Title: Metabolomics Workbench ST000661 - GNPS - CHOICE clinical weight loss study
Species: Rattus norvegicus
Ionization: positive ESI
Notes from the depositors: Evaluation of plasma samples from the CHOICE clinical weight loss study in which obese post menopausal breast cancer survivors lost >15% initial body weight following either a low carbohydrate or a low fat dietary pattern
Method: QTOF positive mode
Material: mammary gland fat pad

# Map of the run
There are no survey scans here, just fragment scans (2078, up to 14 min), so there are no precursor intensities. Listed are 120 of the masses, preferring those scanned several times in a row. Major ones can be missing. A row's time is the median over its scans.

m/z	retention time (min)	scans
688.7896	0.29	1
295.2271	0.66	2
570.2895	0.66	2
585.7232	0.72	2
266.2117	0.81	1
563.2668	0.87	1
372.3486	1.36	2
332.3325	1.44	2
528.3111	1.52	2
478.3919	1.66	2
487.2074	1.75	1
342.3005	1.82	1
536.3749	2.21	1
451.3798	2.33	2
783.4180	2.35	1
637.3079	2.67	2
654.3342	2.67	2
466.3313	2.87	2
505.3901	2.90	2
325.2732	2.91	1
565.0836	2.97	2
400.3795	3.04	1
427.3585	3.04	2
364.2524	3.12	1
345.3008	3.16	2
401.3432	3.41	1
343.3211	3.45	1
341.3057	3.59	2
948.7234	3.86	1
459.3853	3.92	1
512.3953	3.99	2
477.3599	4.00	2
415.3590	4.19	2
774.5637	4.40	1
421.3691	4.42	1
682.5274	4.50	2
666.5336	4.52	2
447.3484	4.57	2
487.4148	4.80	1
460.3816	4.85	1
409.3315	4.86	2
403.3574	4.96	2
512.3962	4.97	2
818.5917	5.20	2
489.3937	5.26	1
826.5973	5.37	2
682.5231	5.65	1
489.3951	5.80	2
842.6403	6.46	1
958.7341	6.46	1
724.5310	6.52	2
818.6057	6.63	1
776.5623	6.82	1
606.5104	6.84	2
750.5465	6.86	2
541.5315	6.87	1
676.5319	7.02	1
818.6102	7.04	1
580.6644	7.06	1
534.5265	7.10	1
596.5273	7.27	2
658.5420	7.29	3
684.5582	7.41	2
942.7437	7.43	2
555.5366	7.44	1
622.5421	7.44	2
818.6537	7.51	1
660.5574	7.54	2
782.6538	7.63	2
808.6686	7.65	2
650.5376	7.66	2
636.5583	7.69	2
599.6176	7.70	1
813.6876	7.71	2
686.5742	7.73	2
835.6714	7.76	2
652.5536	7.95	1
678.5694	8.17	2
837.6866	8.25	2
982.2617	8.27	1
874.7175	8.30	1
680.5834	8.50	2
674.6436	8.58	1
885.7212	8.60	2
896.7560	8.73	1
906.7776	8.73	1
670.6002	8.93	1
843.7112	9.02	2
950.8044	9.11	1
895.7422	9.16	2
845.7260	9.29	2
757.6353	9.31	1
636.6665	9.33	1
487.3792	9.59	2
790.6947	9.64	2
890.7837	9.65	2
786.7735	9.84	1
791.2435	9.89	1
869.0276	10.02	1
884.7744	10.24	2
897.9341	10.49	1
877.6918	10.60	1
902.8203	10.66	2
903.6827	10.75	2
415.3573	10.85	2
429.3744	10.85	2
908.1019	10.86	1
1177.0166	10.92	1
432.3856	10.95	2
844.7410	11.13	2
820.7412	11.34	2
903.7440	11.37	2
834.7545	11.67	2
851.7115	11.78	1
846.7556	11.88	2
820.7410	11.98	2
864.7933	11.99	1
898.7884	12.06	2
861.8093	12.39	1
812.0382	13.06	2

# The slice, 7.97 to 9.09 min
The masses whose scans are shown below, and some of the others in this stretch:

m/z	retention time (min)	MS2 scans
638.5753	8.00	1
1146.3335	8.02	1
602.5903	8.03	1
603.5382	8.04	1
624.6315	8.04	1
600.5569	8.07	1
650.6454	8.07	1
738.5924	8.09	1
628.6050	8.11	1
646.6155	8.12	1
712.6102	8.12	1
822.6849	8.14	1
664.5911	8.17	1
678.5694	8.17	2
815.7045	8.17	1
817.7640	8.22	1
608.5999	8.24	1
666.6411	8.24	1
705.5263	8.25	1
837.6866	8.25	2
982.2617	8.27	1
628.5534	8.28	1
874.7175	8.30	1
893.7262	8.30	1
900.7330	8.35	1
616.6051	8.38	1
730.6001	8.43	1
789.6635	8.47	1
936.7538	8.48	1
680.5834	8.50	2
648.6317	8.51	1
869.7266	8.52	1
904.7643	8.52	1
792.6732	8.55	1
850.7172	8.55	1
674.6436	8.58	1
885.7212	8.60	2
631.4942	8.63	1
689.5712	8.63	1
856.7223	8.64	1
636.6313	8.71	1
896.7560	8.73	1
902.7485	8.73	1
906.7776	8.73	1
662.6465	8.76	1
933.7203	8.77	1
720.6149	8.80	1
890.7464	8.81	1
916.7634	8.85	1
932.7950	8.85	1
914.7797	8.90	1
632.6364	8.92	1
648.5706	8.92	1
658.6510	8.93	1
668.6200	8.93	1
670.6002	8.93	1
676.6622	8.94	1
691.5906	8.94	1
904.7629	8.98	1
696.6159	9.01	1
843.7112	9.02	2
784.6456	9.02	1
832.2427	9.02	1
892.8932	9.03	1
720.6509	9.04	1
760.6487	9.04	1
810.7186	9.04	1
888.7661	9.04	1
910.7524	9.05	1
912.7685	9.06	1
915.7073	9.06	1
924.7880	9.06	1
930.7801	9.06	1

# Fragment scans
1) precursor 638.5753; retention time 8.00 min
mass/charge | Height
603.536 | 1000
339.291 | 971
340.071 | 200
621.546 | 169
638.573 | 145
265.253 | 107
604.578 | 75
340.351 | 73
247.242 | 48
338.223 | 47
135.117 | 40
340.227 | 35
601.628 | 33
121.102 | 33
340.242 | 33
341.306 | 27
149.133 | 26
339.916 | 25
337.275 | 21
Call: Level 3: DG 18:1_18:1 | C39H72O5 | [M+NH4]+.
Peak assignments:
  638.573: C39H76NO5+ precursor
  621.546: C39H73O5+ (loss of NH3)
  603.536: C39H71O4+ (loss of H2O + NH3)
  339.291: C21H39O3+
  265.253: C18H33O+
  247.242: C18H31+

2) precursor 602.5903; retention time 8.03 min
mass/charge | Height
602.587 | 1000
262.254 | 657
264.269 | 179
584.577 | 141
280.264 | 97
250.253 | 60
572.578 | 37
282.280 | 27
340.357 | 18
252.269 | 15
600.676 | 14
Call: Composition C40H76NO2+; not identified further.
Peak assignments:
  602.587: C40H76NO2+ precursor
  584.577: C40H74NO+ (loss of H2O)
  572.578: C39H74NO+ (loss of CH2O)
  282.280: C18H36NO+
  280.264: C18H34NO+
  264.269: C18H34N+
  262.254: C18H32N+
  250.253: C17H32N+

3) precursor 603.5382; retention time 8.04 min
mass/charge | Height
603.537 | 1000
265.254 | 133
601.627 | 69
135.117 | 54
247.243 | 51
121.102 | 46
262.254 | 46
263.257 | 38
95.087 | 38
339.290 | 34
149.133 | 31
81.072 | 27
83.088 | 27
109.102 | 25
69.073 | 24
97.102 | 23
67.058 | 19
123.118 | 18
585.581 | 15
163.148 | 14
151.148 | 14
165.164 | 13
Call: Appears at about the same time as scan 1, and together they fit one molecule, C39H72O5, as [M+NH4]+ there and [M+H-H2O]+ here. So this ion is probably C39H71O4+.
Peak assignments:
  603.537: C39H71O4+ precursor
  339.290: C21H39O3+
  265.254: C18H33O+
  247.243: C18H31+
  165.164: C12H21+
  163.148: C12H19+
  151.148: C11H19+
  149.133: C11H17+
  135.117: C10H15+
  123.118: C9H15+
  121.102: C9H13+
  109.102: C8H13+
  97.102: C7H13+

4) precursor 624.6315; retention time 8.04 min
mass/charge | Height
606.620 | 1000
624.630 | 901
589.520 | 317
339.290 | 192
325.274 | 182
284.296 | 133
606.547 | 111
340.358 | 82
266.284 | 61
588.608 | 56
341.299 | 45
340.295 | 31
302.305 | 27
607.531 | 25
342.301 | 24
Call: Likely formula C40H81NO3 ([M+H]+, ion C40H82NO3+). Likely class: Sphingolipids.
Peak assignments:
  624.630: C40H82NO3+ precursor
  606.620: C40H80NO2+ (loss of H2O)
  588.608: C40H78NO+ (loss of 2 H2O)
  340.358: C22H46NO+
  339.290: C21H39O3+
  325.274: C20H37O3+
  284.296: C18H38NO+
  266.284: C18H36N+

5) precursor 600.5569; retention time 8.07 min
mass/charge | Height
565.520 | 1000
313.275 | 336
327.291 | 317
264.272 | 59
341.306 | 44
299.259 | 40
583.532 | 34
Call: DG 16:0_17:0, C36H70O5, [M+NH4]+; diacylglycerol by its class-specific fragments.
Peak assignments:
  565.520: C36H69O4+ (loss of H2O + NH3)
  341.306: C21H41O3+
  327.291: C20H39O3+
  313.275: C19H37O3+
  299.259: C18H35O3+

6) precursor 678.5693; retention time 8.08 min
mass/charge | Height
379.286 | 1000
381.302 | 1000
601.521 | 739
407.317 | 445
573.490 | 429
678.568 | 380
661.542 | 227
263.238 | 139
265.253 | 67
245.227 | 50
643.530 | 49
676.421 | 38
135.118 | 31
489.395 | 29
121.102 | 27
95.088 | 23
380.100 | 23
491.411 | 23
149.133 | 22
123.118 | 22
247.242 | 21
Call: triacylglycerol; TG 38:3; C41H72O6; [M+NH4]+. Only the total of carbons and double bonds is known.
Peak assignments:
  678.568: C41H76NO6+ precursor
  661.542: C41H73O6+ (loss of NH3)
  643.530: C41H71O5+ (loss of H2O + NH3)
  601.521: C39H69O4+ (loss of C2H7NO2)
  573.490: C37H65O4+
  407.317: C25H43O4+
  381.302: C23H41O4+
  379.286: C23H39O4+
  265.253: C18H33O+
  263.238: C18H31O+
  245.227: C18H29+

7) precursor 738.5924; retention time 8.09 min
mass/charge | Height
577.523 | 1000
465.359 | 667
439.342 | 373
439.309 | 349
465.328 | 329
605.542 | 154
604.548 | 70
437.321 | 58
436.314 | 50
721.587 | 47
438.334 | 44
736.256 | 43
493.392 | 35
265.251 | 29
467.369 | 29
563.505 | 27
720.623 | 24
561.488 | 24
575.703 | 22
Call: Ion formula probably C43H80NO8+. A better scan would help confirm this.
Peak assignments:
  605.542: C38H71NO4+•
  604.548: C42H70NO+
  465.359: C28H49O5+
  439.342: C26H47O5+
  439.309: C25H43O6+

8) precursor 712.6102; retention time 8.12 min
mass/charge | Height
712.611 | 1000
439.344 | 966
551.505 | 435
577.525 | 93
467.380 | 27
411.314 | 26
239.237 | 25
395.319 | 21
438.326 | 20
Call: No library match. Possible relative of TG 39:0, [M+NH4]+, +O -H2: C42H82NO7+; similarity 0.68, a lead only. No formula scored well.

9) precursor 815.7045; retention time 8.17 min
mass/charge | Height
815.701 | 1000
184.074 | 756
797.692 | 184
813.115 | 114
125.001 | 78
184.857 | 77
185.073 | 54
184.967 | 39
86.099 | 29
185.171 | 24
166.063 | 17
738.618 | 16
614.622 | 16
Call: Level 3: SM 42:1;O2 | C47H95N2O6P | [M+H]+.
Peak assignments:
  815.701: C47H96N2O6P+ precursor
  797.692: C47H94N2O5P+ (loss of H2O)
  184.074: C5H15NO4P+
  125.001: C2H6O4P+

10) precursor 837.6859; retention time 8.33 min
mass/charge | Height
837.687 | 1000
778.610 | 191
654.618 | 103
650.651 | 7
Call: Elutes with scan 9, and the two masses fit one molecule, C47H95N2O6P, as [M+H]+ there and [M+Na]+ here. So this ion is probably C47H95N2NaO6P+.
Peak assignments:
  837.687: C47H95N2NaO6P+ precursor
  778.610: C44H86NNaO6P+ (loss of C3H9N)

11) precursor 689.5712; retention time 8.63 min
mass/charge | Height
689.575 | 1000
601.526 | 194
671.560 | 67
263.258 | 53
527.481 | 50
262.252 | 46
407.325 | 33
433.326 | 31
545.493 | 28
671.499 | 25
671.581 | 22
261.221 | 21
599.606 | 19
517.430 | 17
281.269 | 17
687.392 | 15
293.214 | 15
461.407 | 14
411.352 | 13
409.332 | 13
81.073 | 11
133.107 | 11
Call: Ion formula probably C43H77O6+. Another ion of the same compound would help confirm this.

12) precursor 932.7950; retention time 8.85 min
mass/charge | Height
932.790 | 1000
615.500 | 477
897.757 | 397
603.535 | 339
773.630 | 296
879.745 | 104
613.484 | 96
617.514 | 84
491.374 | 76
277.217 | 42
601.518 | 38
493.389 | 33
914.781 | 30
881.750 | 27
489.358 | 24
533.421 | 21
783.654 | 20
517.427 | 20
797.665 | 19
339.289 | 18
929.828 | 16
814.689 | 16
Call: [M+NH4]+ of C57H102O8. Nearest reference: TG 54:4;O2; the fit is partial. Belongs to triacylglycerol.
Peak assignments:
  932.790: C57H106NO8+ precursor
  897.757: C57H101O7+ (loss of H2O + NH3)
  773.630: C48H85O7+
  615.500: C39H67O5+
  533.421: C33H57O5+
  493.389: C30H53O5+
  339.289: C21H39O3+
  277.217: C18H29O2+

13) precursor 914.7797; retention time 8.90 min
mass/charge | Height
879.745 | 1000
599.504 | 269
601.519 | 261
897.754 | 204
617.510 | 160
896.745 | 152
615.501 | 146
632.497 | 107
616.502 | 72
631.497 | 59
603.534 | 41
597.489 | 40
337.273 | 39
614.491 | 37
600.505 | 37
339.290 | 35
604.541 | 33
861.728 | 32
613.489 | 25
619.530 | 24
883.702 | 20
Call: Likely formula C57H100O7 ([M+NH4]+, ion C57H104NO7+). Likely class: Glycerolipids.
Peak assignments:
  897.754: C57H101O7+ (loss of NH3)
  896.745: C57H100O7+•
  879.745: C57H99O6+ (loss of H2O + NH3)
  631.497: C39H67O6+
  615.501: C39H67O5+
  603.534: C39H71O4+
  601.519: C39H69O4+
  599.504: C39H67O4+

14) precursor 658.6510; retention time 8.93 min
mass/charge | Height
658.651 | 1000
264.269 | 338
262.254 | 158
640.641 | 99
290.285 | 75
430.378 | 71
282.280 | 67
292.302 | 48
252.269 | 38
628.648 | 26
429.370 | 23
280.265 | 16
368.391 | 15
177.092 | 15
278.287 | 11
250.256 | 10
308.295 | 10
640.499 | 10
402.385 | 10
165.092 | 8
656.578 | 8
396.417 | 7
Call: Composition C44H84NO2+; not identified further.
Peak assignments:
  658.651: C44H84NO2+ precursor
  640.641: C44H82NO+ (loss of H2O)
  368.391: C24H50NO+
  292.302: C20H38N+
  290.285: C20H36N+
  282.280: C18H36NO+
  280.265: C18H34NO+
  264.269: C18H34N+
  262.254: C18H32N+
  252.269: C17H34N+
  177.092: C11H13O2+

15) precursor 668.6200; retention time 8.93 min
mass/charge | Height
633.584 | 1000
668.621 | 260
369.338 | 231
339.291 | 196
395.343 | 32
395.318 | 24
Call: Lipid: DG 18:1_20:0 (C41H78O5, [M+NH4]+).
Peak assignments:
  668.621: C41H82NO5+ precursor
  633.584: C41H77O4+ (loss of H2O + NH3)
  369.338: C23H45O3+
  339.291: C21H39O3+

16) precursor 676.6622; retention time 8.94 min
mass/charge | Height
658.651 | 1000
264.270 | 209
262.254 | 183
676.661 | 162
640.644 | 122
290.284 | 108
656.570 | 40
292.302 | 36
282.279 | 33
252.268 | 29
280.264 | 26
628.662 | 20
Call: Tentatively the lipid Cer 44:2;O2 (C44H85NO3, [M+H]+).
Peak assignments:
  676.661: C44H86NO3+ precursor
  658.651: C44H84NO2+ (loss of H2O)
  640.644: C44H82NO+ (loss of 2 H2O)
  290.284: C20H36N+
  264.270: C18H34N+
  262.254: C18H32N+

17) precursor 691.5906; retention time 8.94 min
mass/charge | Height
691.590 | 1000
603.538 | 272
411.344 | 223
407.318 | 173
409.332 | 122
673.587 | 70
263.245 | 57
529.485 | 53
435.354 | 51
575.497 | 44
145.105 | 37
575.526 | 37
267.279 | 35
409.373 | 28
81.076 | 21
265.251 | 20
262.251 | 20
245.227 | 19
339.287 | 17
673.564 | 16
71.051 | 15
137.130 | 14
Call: Ion formula probably C43H79O6+.
Peak assignments:
  691.590: C43H79O6+ precursor
  603.538: C39H71O4+ (loss of C4H8O2)
  575.526: C34H71O6+
  529.485: C32H65O5+
  409.332: C25H45O4+
  407.318: C25H43O4+
  245.227: C18H29+

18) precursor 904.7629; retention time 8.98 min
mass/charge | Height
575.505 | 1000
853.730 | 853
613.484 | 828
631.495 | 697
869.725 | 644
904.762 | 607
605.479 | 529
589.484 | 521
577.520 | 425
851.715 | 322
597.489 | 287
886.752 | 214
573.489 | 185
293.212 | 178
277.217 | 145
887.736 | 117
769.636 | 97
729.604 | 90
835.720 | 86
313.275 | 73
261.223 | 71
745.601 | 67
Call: Composition C55H102NO8+; not identified further. Likely class: Glycerolipids.
Peak assignments:
  904.762: C55H102NO8+ precursor
  887.736: C55H99O8+ (loss of NH3)
  886.752: C55H100NO7+ (loss of H2O)
  869.725: C55H97O7+ (loss of H2O + NH3)
  851.715: C55H95O6+ (loss of 2 H2O + NH3)
  745.601: C46H81O7+
  729.604: C46H81O6+
  631.495: C39H67O6+
  605.479: C37H65O6+
  589.484: C37H65O5+
  577.520: C37H69O4+
  575.505: C37H67O4+
  573.489: C37H65O4+
  313.275: C19H37O3+
  293.212: C18H29O3+
  277.217: C18H29O2+
  261.223: C18H29O+

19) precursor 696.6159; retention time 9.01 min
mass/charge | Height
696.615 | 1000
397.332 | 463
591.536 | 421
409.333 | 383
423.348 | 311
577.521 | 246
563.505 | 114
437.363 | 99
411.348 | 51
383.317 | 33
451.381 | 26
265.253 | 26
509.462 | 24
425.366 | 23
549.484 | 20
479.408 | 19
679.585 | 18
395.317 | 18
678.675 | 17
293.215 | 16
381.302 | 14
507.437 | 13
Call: [M+NH4]+ of TG 39:1, C42H78O6 (rule-based lipid annotation).
Peak assignments:
  696.615: C42H82NO6+ precursor
  591.536: C38H71O4+
  577.521: C37H69O4+
  563.505: C36H67O4+
  479.408: C30H55O4+
  451.381: C28H51O4+
  437.363: C27H49O4+
  425.366: C26H49O4+
  423.348: C26H47O4+
  411.348: C25H47O4+
  409.333: C25H45O4+
  397.332: C24H45O4+
  383.317: C23H43O4+
  265.253: C18H33O+

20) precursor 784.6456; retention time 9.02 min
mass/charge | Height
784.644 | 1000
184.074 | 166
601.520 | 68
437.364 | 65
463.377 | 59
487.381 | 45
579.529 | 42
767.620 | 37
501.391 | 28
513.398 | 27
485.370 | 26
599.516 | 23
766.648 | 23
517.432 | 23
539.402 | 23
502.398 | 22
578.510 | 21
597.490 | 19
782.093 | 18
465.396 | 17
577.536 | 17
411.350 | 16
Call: triacylglycerol; TG 46:6; C49H82O6; [M+NH4]+. Sum composition; the individual chains are not resolved.
Peak assignments:
  784.644: C49H86NO6+ precursor
  767.620: C49H83O6+ (loss of NH3)
  601.520: C39H69O4+
  597.490: C39H65O4+
  578.510: C40H66O2+•
  577.536: C41H69O+
  513.398: C33H53O4+
  487.381: C31H51O4+
  465.396: C29H53O4+
  437.364: C27H49O4+

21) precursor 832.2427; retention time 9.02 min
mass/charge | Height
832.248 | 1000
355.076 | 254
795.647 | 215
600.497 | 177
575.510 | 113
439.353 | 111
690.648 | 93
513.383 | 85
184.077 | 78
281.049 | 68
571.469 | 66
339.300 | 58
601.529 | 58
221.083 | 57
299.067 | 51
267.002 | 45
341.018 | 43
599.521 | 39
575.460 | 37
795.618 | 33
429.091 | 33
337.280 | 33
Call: Reads as siloxane background ion. A better scan would help confirm this.

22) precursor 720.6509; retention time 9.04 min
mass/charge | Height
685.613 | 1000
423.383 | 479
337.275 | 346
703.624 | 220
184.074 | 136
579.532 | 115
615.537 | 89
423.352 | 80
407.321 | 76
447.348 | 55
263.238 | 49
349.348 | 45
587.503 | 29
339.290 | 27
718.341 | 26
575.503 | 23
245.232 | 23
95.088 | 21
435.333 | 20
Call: Lipid: DG 18:2_24:1 (C45H82O5, [M+NH4]+). Double-bond positions are not determined.
Peak assignments:
  703.624: C45H83O5+ (loss of NH3)
  685.613: C45H81O4+ (loss of H2O + NH3)
  423.383: C27H51O3+
  349.348: C24H45O+
  337.275: C21H37O3+
  263.238: C18H31O+

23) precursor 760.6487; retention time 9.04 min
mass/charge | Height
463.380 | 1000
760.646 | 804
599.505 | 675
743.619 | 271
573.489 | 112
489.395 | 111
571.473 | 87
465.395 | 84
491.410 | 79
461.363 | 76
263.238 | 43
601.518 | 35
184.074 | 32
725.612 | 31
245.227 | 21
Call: triacylglycerol; TG 44:4; C47H82O6; [M+NH4]+.
Peak assignments:
  760.646: C47H86NO6+ precursor
  743.619: C47H83O6+ (loss of NH3)
  599.505: C39H67O4+
  573.489: C37H65O4+
  571.473: C37H63O4+
  491.410: C31H55O4+
  489.395: C31H53O4+
  465.395: C29H53O4+
  463.380: C29H51O4+
  461.363: C29H49O4+
  263.238: C18H31O+

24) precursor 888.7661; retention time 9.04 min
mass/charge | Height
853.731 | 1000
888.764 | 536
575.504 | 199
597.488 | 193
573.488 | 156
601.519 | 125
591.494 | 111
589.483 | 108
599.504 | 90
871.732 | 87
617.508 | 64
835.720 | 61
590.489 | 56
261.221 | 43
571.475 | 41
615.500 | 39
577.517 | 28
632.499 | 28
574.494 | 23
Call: Likely formula C55H98O7 ([M+NH4]+, ion C55H102NO7+). Likely class: Glycerolipids.
Peak assignments:
  888.764: C55H102NO7+ precursor
  853.731: C55H97O6+ (loss of H2O + NH3)
  835.720: C55H95O5+ (loss of 2 H2O + NH3)
  601.519: C39H69O4+
  599.504: C39H67O4+
  589.483: C37H65O5+
  575.504: C37H67O4+
  573.488: C37H65O4+
  571.475: C37H63O4+
  261.221: C18H29O+

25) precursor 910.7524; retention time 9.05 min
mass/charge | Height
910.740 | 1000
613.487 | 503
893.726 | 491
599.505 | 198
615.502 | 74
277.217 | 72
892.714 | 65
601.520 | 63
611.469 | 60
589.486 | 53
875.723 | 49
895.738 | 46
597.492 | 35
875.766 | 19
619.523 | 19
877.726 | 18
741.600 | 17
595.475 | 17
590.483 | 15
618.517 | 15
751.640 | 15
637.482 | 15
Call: Composition C55H101NNaO7+; not identified further. Another ion of the same compound would help confirm this.
Peak assignments:
  910.740: C55H101NNaO7+ precursor
  893.726: C55H98NaO7+ (loss of NH3)
  615.502: C39H67O5+
  613.487: C39H65O5+
  611.469: C37H64NaO5+
  597.492: C39H65O4+
  589.486: C37H65O5+
  277.217: C18H29O2+

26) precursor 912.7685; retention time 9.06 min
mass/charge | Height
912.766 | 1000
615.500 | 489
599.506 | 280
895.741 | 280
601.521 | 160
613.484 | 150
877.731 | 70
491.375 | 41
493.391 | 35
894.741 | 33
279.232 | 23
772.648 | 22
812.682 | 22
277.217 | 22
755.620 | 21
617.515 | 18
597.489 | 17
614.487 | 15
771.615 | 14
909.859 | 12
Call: Composition C57H102NO7+; not identified further. Likely class: Glycerolipids.
Peak assignments:
  912.766: C57H102NO7+ precursor
  895.741: C57H99O7+ (loss of NH3)
  877.731: C57H97O6+ (loss of H2O + NH3)
  812.682: C51H90NO6+
  772.648: C48H86NO6+
  755.620: C48H83O6+
  615.500: C39H67O5+
  613.484: C39H65O5+
  601.521: C39H69O4+
  599.506: C39H67O4+
  493.391: C30H53O5+
  491.375: C30H51O5+
  279.232: C18H31O2+
  277.217: C18H29O2+

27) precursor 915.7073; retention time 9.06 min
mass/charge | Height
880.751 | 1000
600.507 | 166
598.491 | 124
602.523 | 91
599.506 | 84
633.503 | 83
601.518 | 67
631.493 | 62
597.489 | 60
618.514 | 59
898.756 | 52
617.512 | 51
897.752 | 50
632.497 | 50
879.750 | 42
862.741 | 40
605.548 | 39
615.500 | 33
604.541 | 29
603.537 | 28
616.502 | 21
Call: Composition C57H96NaO7+; not identified further. Another ion of the same compound would help confirm this.

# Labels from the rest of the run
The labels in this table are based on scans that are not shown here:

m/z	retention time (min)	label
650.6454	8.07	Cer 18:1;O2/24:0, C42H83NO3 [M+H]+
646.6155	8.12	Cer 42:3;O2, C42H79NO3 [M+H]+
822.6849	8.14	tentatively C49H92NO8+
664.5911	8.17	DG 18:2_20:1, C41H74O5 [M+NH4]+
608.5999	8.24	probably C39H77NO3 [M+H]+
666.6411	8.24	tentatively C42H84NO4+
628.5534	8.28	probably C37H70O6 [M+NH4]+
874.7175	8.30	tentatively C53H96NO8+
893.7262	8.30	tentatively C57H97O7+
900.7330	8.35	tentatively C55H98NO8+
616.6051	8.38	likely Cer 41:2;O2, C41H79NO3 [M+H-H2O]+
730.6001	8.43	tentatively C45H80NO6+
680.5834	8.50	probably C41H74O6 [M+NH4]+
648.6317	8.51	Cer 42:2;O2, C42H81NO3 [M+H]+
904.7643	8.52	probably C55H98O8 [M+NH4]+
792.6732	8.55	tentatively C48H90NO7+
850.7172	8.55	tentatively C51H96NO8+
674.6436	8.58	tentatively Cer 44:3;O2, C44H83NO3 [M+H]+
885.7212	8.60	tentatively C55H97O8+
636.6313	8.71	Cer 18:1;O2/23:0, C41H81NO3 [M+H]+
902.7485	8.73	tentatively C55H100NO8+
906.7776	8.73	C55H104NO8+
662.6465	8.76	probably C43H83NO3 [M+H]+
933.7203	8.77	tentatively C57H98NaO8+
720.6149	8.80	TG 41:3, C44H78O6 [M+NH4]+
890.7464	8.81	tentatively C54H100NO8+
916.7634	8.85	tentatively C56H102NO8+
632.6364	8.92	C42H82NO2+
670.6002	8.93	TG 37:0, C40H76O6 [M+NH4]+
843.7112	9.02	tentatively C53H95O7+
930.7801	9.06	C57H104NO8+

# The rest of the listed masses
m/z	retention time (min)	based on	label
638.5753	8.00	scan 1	DG 18:1_18:1, C39H72O5 [M+NH4]+
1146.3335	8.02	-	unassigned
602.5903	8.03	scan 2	C40H76NO2+
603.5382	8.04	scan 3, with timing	probably [M+H-H2O]+ of the molecule that gives 638.5753 (DG 18:1_18:1)
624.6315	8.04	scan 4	probably C40H81NO3 [M+H]+
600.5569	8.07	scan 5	DG 16:0_17:0, C36H70O5 [M+NH4]+
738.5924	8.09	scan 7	tentatively C43H80NO8+
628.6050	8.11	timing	probably [M+H-H2O]+ of the molecule that gives 646.6155 (Cer 42:3;O2)
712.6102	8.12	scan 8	unassigned
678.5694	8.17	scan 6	TG 38:3, C41H72O6 [M+NH4]+
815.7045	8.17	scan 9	SM 42:1;O2, C47H95N2O6P [M+H]+
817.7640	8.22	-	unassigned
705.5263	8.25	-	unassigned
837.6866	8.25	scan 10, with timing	probably [M+Na]+ of the molecule that gives 815.7045 (SM 42:1;O2)
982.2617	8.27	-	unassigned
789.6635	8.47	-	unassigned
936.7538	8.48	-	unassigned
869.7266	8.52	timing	probably [M+H-H2O]+ of the molecule that gives 904.7643 (C55H98O8)
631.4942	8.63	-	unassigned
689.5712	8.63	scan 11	tentatively C43H77O6+
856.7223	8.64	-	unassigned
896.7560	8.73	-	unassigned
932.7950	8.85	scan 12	tentatively TG 54:4;O2 or an isomer, C57H102O8 [M+NH4]+
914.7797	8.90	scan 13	probably C57H100O7 [M+NH4]+
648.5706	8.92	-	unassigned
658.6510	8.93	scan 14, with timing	probably [M+H-H2O]+ of the molecule that gives 676.6622 (tentatively Cer 44:2;O2)
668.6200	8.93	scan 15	DG 18:1_20:0, C41H78O5 [M+NH4]+
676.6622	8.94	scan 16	tentatively Cer 44:2;O2, C44H85NO3 [M+H]+
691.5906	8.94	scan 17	tentatively C43H79O6+
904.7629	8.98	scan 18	C55H102NO8+
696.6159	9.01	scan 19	TG 39:1, C42H78O6 [M+NH4]+
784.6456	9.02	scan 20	TG 46:6, C49H82O6 [M+NH4]+
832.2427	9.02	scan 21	probably a siloxane background ion
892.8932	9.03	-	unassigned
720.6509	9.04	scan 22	DG 18:2_24:1, C45H82O5 [M+NH4]+
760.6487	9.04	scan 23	TG 44:4, C47H82O6 [M+NH4]+
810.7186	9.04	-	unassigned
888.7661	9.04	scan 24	probably C55H98O7 [M+NH4]+
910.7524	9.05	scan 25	probably C55H101NNaO7+
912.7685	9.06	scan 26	C57H102NO7+
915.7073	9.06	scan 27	probably C57H96NaO7+
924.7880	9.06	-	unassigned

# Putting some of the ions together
- At 8.00 min, 2 masses probably come from one molecule, DG 18:1_18:1 (C39H72O5): 638.5753 [M+NH4]+ and 603.5382 [M+H-H2O]+.
- At 8.12 min, 2 masses probably come from one molecule, Cer 42:3;O2 (C42H79NO3): 646.6155 [M+H]+ and 628.6050 [M+H-H2O]+.
- At 8.17 min, 2 masses probably come from one molecule, SM 42:1;O2 (C47H95N2O6P): 815.7045 [M+H]+ and 837.6866 [M+Na]+.
- At 8.52 min, 2 masses probably come from one molecule, C55H98O8: 904.7643 [M+NH4]+ and 869.7266 [M+H-H2O]+.
- At 8.94 min, 2 masses probably come from one molecule, tentatively Cer 44:2;O2 (C44H85NO3): 676.6622 [M+H]+ and 658.6510 [M+H-H2O]+.